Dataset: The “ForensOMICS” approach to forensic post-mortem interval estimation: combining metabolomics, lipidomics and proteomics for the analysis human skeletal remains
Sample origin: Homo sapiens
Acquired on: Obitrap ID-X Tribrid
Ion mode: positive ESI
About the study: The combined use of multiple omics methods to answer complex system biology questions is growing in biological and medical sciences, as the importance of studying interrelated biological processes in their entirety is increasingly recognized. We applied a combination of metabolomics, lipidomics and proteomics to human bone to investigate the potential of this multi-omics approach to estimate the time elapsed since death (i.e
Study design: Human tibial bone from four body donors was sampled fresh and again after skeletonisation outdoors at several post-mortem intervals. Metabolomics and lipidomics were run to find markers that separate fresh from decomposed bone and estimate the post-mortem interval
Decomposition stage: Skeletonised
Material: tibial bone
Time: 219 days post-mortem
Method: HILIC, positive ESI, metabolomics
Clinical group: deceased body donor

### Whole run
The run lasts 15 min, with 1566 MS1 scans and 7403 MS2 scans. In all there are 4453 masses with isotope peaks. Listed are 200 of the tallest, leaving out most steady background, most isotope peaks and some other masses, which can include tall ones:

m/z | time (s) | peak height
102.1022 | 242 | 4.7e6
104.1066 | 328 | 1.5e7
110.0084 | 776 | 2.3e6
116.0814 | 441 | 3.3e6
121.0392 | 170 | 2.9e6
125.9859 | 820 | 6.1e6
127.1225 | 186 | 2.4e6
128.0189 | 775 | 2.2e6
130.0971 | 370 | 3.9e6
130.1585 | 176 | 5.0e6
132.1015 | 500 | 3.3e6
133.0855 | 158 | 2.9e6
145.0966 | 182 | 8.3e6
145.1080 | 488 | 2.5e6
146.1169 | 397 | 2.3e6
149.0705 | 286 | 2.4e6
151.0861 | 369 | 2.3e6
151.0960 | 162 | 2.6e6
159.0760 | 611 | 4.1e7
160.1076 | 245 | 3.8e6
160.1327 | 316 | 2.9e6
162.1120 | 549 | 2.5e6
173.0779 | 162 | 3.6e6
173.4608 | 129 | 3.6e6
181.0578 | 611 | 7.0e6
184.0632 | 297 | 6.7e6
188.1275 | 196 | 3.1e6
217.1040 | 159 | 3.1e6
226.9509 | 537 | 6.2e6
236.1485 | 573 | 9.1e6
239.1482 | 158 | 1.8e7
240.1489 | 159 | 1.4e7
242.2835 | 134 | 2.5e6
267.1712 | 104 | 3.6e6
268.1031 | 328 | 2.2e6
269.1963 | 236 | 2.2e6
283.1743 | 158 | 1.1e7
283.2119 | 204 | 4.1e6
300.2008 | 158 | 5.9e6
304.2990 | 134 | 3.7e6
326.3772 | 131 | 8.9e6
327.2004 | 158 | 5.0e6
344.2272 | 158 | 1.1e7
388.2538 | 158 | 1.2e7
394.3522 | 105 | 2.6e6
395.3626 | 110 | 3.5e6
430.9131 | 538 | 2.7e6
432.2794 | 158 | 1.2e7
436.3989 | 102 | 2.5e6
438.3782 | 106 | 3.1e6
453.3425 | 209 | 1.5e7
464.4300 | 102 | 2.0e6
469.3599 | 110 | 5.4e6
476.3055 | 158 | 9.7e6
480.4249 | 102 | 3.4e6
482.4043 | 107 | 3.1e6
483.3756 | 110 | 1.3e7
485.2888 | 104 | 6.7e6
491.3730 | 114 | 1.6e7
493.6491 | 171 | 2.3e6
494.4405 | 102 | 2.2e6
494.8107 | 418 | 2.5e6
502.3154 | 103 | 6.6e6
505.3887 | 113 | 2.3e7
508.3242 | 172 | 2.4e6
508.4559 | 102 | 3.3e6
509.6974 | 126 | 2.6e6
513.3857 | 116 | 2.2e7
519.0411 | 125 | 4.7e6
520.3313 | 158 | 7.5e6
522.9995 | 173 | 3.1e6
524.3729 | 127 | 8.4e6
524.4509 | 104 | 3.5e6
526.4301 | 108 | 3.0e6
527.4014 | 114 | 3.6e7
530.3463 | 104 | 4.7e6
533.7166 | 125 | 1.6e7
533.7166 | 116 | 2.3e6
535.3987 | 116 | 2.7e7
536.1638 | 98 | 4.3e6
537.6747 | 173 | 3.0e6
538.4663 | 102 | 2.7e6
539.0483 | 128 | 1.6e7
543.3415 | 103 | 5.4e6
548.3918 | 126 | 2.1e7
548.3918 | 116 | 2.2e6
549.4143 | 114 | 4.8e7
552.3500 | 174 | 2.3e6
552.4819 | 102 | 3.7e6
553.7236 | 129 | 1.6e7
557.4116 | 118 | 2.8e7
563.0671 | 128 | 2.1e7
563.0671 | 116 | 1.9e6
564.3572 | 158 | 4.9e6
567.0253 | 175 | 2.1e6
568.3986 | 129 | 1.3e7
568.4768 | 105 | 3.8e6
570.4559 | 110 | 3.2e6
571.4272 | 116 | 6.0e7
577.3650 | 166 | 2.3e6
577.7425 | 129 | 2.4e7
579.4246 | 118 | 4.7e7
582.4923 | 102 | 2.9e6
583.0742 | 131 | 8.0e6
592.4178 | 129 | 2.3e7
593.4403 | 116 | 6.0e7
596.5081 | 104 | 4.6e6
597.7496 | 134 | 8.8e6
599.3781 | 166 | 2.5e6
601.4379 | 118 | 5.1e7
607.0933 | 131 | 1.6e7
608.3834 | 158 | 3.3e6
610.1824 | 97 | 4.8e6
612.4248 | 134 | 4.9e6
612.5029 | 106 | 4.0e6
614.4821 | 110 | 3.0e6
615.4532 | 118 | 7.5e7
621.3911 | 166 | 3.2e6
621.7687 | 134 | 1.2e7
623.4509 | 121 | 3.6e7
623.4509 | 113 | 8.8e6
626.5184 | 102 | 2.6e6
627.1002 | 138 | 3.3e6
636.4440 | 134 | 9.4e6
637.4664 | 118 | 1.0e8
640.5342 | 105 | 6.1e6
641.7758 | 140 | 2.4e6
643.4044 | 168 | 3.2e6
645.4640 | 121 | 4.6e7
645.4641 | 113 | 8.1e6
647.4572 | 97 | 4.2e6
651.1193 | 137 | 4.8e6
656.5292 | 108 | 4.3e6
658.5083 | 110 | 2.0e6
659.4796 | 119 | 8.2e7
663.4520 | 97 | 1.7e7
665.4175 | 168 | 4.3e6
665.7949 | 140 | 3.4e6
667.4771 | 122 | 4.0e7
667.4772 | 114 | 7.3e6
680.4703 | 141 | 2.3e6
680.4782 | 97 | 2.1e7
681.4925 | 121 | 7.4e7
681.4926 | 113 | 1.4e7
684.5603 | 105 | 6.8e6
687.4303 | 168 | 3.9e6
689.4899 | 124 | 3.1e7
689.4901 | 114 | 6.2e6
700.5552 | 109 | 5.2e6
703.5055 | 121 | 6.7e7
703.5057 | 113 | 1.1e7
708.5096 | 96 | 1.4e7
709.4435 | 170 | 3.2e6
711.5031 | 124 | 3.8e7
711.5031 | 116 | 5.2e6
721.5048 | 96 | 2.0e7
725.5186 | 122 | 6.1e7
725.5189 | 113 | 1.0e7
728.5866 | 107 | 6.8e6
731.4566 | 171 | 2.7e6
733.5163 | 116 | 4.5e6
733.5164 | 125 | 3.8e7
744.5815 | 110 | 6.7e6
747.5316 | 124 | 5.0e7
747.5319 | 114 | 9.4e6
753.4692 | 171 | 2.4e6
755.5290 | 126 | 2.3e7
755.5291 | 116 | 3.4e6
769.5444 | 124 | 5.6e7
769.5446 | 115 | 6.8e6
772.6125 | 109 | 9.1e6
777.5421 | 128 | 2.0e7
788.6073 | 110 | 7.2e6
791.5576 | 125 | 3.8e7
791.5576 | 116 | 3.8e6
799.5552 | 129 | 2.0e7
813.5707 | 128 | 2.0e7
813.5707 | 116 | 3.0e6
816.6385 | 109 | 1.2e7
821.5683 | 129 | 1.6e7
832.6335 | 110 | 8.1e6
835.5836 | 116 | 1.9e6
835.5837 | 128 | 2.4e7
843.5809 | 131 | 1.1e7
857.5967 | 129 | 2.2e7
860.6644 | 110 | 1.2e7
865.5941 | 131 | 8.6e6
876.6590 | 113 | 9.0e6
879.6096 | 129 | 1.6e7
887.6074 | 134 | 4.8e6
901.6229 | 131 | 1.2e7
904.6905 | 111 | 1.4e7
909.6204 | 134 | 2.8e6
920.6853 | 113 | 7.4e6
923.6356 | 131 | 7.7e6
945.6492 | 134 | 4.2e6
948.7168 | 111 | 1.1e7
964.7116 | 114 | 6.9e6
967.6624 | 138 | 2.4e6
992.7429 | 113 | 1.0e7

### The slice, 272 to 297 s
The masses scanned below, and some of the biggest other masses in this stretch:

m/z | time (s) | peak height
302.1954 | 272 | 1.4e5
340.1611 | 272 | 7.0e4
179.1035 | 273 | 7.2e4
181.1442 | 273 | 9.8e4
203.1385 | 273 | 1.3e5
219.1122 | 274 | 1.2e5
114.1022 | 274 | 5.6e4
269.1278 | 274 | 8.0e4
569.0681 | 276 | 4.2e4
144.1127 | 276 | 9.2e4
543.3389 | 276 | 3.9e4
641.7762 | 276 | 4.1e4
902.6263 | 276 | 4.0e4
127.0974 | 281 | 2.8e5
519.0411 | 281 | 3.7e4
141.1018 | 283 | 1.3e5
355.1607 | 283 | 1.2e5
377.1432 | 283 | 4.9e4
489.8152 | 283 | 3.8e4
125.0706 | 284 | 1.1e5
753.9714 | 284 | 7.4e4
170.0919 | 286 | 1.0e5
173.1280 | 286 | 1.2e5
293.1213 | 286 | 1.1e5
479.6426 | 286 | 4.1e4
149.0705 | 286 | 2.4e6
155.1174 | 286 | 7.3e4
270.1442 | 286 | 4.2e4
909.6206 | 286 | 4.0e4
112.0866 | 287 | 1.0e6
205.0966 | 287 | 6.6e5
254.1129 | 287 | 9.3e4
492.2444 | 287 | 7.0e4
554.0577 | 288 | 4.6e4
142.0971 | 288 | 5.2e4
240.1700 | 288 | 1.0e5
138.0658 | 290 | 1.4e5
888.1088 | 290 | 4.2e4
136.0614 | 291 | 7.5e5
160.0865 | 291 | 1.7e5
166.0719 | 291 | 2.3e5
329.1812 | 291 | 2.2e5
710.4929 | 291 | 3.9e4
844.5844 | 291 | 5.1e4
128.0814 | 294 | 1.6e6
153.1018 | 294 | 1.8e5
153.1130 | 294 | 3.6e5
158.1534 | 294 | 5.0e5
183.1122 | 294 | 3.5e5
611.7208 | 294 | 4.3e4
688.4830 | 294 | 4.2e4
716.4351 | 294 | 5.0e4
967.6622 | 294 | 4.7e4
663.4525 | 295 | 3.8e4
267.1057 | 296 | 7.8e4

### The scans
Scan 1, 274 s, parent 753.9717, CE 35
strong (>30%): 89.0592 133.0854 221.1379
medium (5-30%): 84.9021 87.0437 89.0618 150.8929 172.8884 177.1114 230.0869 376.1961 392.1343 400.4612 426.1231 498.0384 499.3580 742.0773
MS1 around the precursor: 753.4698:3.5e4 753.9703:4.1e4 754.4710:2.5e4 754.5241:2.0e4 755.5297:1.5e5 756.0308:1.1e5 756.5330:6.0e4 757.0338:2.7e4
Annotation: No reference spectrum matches. No confident formula. The spectrum may be mixed.

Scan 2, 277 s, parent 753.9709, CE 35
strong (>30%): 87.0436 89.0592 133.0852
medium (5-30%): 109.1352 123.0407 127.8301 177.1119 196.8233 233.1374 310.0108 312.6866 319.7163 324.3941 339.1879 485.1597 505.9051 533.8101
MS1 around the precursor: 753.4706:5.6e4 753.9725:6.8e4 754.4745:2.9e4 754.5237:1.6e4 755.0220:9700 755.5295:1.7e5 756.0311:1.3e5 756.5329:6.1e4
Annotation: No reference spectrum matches. No confident formula. The spectrum may be mixed.

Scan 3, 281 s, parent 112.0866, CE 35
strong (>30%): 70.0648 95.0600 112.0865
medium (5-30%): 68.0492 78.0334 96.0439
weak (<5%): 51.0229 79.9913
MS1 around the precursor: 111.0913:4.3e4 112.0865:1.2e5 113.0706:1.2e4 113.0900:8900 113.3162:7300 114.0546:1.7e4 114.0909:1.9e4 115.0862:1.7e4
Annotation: Ion formula C5H10N3+; adduct and structure open. (p = 1.00).
Peak assignments: 68.0492: C4H6N+ (CH4N2 lost) | 70.0648: C4H8N+ (CH2N2 lost) | 95.0600: C5H7N2+ (NH3 lost) | 112.0865: C5H10N3+ precursor

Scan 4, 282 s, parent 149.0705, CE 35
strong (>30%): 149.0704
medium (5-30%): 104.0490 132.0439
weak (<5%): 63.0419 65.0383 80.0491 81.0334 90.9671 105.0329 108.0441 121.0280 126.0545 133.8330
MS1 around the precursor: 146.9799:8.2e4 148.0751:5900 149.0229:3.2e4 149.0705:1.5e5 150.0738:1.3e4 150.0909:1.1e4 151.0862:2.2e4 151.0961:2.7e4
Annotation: Ion formula C8H9N2O+; adduct and structure open. (p = 1.00).
Peak assignments: 65.0383: C5H5+ (C3H4N2O lost) | 80.0491: C5H6N+ (C3H3NO lost) | 81.0334: C5H5O+ (C3H4N2 lost) | 104.0490: C7H6N+ (CH3NO lost) | 108.0441: C6H6NO+ (C2H3N lost) | 132.0439: C8H6NO+ (NH3 lost) | 149.0704: C8H9N2O+ precursor

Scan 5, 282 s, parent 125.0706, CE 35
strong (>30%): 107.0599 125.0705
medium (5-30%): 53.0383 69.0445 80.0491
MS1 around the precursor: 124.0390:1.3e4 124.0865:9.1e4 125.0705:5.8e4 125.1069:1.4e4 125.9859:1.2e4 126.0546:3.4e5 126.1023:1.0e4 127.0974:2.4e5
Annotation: Likely formula C6H8N2O ([M+H]+, ion C6H9N2O+). (p = 0.97).
Candidates for C6H8N2O [M+H]+, with the chance of each: 0.23 2,4-diaminophenol, Nc1ccc(O)c(N)c1 | 0.11 4-aminopyridine-3-methanol, Nc1ccncc1CO | 0.07 1H-1,4-diazepin-2-ylmethanol, OCC1=CN=CC=CN1 | 0.04 5-Methyl-2-pyrazinemethanol, Cc1cnc(CO)cn1 | 0.55 not listed
Peak assignments: 53.0383: C4H5+ (C2H4N2O lost) | 69.0445: C3H5N2+ (C3H4O lost) | 80.0491: C5H6N+ (CH3NO lost) | 107.0599: C6H7N2+ (H2O lost) | 125.0705: C6H9N2O+ precursor

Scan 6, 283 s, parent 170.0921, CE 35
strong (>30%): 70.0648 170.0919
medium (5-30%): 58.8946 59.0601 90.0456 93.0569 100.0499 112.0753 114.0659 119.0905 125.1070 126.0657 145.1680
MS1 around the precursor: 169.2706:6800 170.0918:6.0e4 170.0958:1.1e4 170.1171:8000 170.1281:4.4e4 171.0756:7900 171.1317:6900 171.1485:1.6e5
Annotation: Ion formula C7H12N3O2+; adduct and structure open. (p = 0.96).
Peak assignments: 59.0601: C2H7N2+ (C5H5NO2 lost) | 70.0648: C4H8N+ (C3H4N2O2 lost) | 100.0499: C3H6N3O+ (C4H6O lost) | 112.0753: C6H10NO+ (CH2N2O lost) | 114.0659: C4H8N3O+ (C3H4O lost) | 126.0657: C5H8N3O+ (C2H4O lost) | 170.0919: C7H12N3O2+ precursor

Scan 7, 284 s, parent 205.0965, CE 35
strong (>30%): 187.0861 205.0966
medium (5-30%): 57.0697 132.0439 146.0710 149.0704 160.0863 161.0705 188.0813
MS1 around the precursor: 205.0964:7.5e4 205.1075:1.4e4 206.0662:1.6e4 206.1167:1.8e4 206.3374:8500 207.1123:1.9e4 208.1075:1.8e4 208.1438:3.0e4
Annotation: Ion formula C11H13N2O2+; adduct and structure open. (p = 1.00).
Peak assignments: 57.0697: C4H9+ (C7H4N2O2 lost) | 132.0439: C8H6NO+ (C3H7NO lost) | 146.0710: C10H10O+• | 149.0704: C8H9N2O+ (C3H4O lost) | 161.0705: C9H9N2O+ (C2H4O lost) | 187.0861: C11H11N2O+ (H2O lost) | 205.0966: C11H13N2O2+ precursor

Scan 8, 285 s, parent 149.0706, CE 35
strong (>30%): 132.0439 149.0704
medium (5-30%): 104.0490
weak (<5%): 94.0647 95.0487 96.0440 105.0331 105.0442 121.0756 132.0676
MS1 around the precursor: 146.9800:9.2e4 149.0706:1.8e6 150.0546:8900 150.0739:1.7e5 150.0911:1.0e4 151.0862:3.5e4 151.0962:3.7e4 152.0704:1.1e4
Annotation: Ion formula C8H9N2O+; adduct and structure open. (p = 1.00).
Peak assignments: 95.0487: C6H7O+ (C2H2N2 lost) | 104.0490: C7H6N+ (CH3NO lost) | 132.0439: C8H6NO+ (NH3 lost) | 149.0704: C8H9N2O+ precursor

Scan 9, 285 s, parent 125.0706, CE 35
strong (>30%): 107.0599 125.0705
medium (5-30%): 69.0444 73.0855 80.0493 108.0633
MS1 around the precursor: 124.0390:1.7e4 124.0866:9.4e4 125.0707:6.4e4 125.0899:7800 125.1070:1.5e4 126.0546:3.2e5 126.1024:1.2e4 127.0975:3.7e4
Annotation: Likely formula C6H8N2O ([M+H]+, ion C6H9N2O+). (p = 0.96).
Candidates for C6H8N2O [M+H]+, with the chance of each: 0.12 2,4-diaminophenol, Nc1ccc(O)c(N)c1 | 0.11 4-aminopyridine-3-methanol, Nc1ccncc1CO | 0.07 1H-1,4-diazepin-2-ylmethanol, OCC1=CN=CC=CN1 | 0.04 5-Methyl-2-pyrazinemethanol, Cc1cnc(CO)cn1 | 0.66 not listed
Peak assignments: 69.0444: C3H5N2+ (C3H4O lost) | 80.0493: C5H6N+ (CH3NO lost) | 107.0599: C6H7N2+ (H2O lost) | 125.0705: C6H9N2O+ precursor

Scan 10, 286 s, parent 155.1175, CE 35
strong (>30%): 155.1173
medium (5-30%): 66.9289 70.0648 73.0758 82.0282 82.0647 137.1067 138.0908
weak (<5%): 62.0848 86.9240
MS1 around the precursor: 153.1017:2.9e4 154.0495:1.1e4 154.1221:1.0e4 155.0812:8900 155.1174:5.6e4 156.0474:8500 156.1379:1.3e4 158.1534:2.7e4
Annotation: Ion formula C8H15N2O+; adduct and structure open. (p = 1.00).
Peak assignments: 70.0648: C4H8N+ (C4H7NO lost) | 73.0758: C3H9N2+ (C5H6O lost) | 82.0282: C4H4NO+ (C4H11N lost) | 82.0647: C5H8N+ (C3H7NO lost) | 137.1067: C8H13N2+ (H2O lost) | 138.0908: C8H12NO+ (NH3 lost) | 155.1173: C8H15N2O+ precursor

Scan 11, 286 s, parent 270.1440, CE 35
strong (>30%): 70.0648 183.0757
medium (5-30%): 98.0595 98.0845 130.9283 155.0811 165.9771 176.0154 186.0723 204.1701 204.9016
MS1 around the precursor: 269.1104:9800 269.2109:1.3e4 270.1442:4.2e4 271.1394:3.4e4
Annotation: Likely formula C12H19N3O4 ([M+H]+, ion C12H20N3O4+). (p = 0.94). Class: Carboxylic acids and derivatives.
Peak assignments: 70.0648: C4H8N+ | 98.0595: C5H8NO+ (C7H12N2O3 lost) | 155.0811: C7H11N2O2+ (C5H9NO2 lost) | 183.0757: C8H11N2O3+ (C4H9NO lost)

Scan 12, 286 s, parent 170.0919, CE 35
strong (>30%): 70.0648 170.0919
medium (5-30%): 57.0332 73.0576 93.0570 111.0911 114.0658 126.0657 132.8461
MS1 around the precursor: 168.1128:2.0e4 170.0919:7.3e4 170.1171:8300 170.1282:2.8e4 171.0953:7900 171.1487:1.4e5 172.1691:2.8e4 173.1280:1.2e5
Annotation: Ion formula C7H12N3O2+; adduct and structure open. (p = 0.96).
Peak assignments: 57.0332: C3H5O+ (C4H7N3O lost) | 70.0648: C4H8N+ (C3H4N2O2 lost) | 93.0570: C6H7N+• | 111.0911: C6H11N2+ (CHNO2 lost) | 114.0658: C4H8N3O+ (C3H4O lost) | 126.0657: C5H8N3O+ (C2H4O lost) | 170.0919: C7H12N3O2+ precursor

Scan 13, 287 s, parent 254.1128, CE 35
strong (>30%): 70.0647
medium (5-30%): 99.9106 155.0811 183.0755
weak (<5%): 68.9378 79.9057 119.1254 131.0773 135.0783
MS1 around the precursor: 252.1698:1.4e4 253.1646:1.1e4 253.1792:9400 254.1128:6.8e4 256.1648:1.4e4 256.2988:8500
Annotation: Ion formula C11H16N3O4+; adduct and structure open. (p = 0.99). Class: Carboxylic acids and derivatives.
Peak assignments: 70.0647: C4H8N+ (C7H8N2O4 lost) | 155.0811: C7H11N2O2+ (C4H5NO2 lost) | 183.0755: C8H11N2O3+ (C3H5NO lost)

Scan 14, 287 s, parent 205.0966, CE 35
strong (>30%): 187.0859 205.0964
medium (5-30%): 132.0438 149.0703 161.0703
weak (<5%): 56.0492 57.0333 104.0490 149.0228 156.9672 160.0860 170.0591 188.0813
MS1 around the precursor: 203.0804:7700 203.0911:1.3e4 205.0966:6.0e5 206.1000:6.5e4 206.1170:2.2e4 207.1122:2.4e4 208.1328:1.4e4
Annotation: Ion formula C11H13N2O2+; adduct and structure open. (p = 1.00).
Peak assignments: 132.0438: C8H6NO+ (C3H7NO lost) | 149.0703: C8H9N2O+ (C3H4O lost) | 161.0703: C9H9N2O+ (C2H4O lost) | 187.0859: C11H11N2O+ (H2O lost) | 205.0964: C11H13N2O2+ precursor

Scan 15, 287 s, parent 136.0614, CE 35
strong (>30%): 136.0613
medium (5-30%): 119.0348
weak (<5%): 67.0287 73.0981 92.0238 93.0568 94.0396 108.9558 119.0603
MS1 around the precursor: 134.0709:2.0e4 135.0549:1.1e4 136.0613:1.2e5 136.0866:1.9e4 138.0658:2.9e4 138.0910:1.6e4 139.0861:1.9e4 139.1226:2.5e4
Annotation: Ion formula C5H6N5+; adduct and structure open. (p = 1.00). Class: Imidazopyrimidines.
Peak assignments: 67.0287: C3H3N2+ (C2H3N3 lost) | 92.0238: C4H2N3+ (CH4N2 lost) | 94.0396: C4H4N3+ (CH2N2 lost) | 119.0348: C5H3N4+ (NH3 lost) | 136.0613: C5H6N5+ precursor

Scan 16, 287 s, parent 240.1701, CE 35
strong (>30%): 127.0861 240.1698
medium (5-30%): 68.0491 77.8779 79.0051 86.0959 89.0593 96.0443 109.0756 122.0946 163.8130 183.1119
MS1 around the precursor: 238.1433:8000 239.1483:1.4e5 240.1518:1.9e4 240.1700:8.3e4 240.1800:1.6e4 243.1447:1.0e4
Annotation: Ion formula C12H22N3O2+; adduct and structure open. (p = 0.99).
Peak assignments: 68.0491: C4H6N+ (C8H16N2O2 lost) | 79.0051: C4HNO+• | 86.0959: C5H12N+ (C7H10N2O2 lost) | 96.0443: C5H6NO+ (C7H16N2O lost) | 109.0756: C6H9N2+ (C6H13NO2 lost) | 127.0861: C6H11N2O+ (C6H11NO lost) | 183.1119: C9H15N2O2+ (C3H7N lost) | 240.1698: C12H22N3O2+ precursor

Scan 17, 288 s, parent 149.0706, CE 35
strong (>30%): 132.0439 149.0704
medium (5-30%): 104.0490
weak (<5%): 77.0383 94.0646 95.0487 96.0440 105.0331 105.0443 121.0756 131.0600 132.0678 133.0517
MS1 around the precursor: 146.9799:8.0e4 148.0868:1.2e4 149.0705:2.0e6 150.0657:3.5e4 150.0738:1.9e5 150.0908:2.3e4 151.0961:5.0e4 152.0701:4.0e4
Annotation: Ion formula C8H9N2O+; adduct and structure open. (p = 1.00).
Peak assignments: 95.0487: C6H7O+ (C2H2N2 lost) | 104.0490: C7H6N+ (CH3NO lost) | 132.0439: C8H6NO+ (NH3 lost) | 149.0704: C8H9N2O+ precursor

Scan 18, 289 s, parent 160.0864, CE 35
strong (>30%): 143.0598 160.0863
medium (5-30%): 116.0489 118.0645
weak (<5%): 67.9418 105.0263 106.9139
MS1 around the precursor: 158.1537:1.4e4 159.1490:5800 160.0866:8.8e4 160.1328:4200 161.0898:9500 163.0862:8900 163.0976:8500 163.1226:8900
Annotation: Likely formula C9H9N3 ([M+H]+, ion C9H10N3+). (p = 0.98).
Candidates for C9H9N3 [M+H]+, with the chance of each: 0.27 1H-indole-3-carboximidamide, N=C(N)c1c[nH]c2ccccc12 | 0.73 not listed
Peak assignments: 116.0489: C8H6N+ (CH4N2 lost) | 118.0645: C8H8N+ (CH2N2 lost) | 143.0598: C9H7N2+ (NH3 lost) | 160.0863: C9H10N3+ precursor

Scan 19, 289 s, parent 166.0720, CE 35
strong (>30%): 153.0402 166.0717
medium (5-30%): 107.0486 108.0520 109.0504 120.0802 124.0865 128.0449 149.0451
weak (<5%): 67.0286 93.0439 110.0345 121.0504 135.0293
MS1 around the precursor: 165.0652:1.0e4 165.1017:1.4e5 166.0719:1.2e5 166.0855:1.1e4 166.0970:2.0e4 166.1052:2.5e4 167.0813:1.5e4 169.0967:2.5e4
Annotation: Likely formula C6H7N5O ([M+H]+, ion C6H8N5O+).

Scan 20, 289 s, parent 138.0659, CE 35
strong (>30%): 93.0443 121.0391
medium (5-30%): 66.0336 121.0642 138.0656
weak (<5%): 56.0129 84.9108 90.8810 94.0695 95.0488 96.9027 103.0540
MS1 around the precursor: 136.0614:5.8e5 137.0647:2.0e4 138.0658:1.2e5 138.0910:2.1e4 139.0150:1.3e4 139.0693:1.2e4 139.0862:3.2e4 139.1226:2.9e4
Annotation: Ion formula C6H8N3O+; adduct and structure open. (p = 1.00).
Peak assignments: 56.0129: C2H2NO+ (C4H6N2 lost) | 66.0336: C4H4N+ (C2H4N2O lost) | 93.0443: C5H5N2+ (CH3NO lost) | 121.0391: C6H5N2O+ (NH3 lost) | 138.0656: C6H8N3O+ precursor

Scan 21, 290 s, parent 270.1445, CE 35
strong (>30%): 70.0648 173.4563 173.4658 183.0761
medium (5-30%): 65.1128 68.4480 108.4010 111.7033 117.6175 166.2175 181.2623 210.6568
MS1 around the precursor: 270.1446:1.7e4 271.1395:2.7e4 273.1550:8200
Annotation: Ion formula C12H20N3O4+; adduct and structure open. This scan alone may not settle the call. Much of the strong signal is not assigned to this ion.

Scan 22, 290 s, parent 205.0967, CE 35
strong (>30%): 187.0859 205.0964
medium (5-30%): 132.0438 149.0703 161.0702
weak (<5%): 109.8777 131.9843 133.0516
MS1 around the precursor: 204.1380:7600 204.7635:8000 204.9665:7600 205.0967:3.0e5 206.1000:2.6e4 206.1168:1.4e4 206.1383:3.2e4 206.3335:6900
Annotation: Ion formula C11H13N2O2+; adduct and structure open. (p = 1.00).
Peak assignments: 132.0438: C8H6NO+ (C3H7NO lost) | 149.0703: C8H9N2O+ (C3H4O lost) | 161.0702: C9H9N2O+ (C2H4O lost) | 187.0859: C11H11N2O+ (H2O lost) | 205.0964: C11H13N2O2+ precursor

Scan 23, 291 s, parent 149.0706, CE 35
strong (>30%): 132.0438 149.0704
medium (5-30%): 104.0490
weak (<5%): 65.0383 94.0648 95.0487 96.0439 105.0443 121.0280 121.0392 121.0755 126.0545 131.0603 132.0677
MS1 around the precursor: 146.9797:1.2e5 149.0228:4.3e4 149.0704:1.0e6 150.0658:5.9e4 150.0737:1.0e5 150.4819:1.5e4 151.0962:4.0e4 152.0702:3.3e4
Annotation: Ion formula C8H9N2O+; adduct and structure open. (p = 1.00).
Peak assignments: 95.0487: C6H7O+ (C2H2N2 lost) | 104.0490: C7H6N+ (CH3NO lost) | 132.0438: C8H6NO+ (NH3 lost) | 149.0704: C8H9N2O+ precursor

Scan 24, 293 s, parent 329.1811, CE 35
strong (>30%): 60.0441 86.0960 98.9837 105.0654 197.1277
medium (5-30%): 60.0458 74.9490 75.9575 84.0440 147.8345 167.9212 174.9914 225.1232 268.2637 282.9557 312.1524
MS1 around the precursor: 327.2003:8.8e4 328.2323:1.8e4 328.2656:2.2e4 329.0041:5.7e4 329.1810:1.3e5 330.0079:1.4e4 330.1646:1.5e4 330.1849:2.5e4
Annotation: Likely formula C14H24N4O5 ([M+H]+, ion C14H25N4O5+). (p = 0.94).
Candidates for C14H24N4O5 [M+H]+, with the chance of each: 0.15 CC(C)CC(NC(=O)C1CCC(=O)N1)C(=O)NC(CO)C(N)=O (in silico) | 0.85 not listed
Peak assignments: 60.0441: C2H6NO+ | 84.0440: C4H6NO+ | 86.0960: C5H12N+ | 105.0654: C3H9N2O2+ | 197.1277: C10H17N2O2+ (C4H8N2O3 lost) | 225.1232: C11H17N2O3+ (C3H8N2O2 lost)

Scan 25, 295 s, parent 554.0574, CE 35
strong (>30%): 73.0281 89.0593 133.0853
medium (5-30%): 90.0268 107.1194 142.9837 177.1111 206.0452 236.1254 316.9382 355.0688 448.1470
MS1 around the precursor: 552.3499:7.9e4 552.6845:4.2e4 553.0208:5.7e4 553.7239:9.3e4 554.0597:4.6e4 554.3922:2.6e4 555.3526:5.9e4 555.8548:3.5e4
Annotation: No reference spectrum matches. No confident formula. The spectrum may be mixed.

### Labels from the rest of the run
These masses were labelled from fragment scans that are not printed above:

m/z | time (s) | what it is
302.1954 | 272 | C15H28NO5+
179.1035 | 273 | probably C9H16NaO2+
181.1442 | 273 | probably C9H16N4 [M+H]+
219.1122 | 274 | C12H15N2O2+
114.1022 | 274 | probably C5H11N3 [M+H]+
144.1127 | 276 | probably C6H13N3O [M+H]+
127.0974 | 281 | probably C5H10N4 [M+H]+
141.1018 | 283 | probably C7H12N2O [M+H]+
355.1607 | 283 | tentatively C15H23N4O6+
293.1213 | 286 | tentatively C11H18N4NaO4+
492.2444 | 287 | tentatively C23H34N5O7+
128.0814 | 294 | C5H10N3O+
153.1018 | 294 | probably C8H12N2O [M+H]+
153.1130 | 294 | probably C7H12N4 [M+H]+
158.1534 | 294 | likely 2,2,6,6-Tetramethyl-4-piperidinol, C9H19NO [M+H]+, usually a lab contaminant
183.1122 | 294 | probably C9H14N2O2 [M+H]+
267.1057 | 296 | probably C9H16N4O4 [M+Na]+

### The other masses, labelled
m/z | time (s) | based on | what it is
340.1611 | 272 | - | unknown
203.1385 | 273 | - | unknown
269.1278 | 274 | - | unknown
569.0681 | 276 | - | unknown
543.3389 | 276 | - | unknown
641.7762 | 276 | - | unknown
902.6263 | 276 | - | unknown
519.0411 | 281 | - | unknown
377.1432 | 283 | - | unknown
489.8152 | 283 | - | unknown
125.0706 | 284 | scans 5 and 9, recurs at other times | probably C6H8N2O [M+H]+ (perhaps background, or a peak's tail)
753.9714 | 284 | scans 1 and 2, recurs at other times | unknown (perhaps background, or a peak's tail)
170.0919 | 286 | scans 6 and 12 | C7H12N3O2+
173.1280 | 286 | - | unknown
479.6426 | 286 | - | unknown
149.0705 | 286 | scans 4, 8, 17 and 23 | C8H9N2O+
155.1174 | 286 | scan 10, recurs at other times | C8H15N2O+ (perhaps background, or a peak's tail)
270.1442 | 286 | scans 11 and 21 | probably C12H19N3O4 [M+H]+
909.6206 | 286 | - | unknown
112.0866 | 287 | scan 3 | C5H10N3+
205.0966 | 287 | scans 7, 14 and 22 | C11H13N2O2+
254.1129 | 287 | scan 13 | C11H16N3O4+
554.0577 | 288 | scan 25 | unknown
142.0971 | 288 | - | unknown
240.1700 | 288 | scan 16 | C12H22N3O2+
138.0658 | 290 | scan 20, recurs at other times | C6H8N3O+ (perhaps background, or a peak's tail)
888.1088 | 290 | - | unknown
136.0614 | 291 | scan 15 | C5H6N5+
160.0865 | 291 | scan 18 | probably C9H9N3 [M+H]+
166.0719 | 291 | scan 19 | probably C6H7N5O [M+H]+
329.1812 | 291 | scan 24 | probably C14H24N4O5 [M+H]+
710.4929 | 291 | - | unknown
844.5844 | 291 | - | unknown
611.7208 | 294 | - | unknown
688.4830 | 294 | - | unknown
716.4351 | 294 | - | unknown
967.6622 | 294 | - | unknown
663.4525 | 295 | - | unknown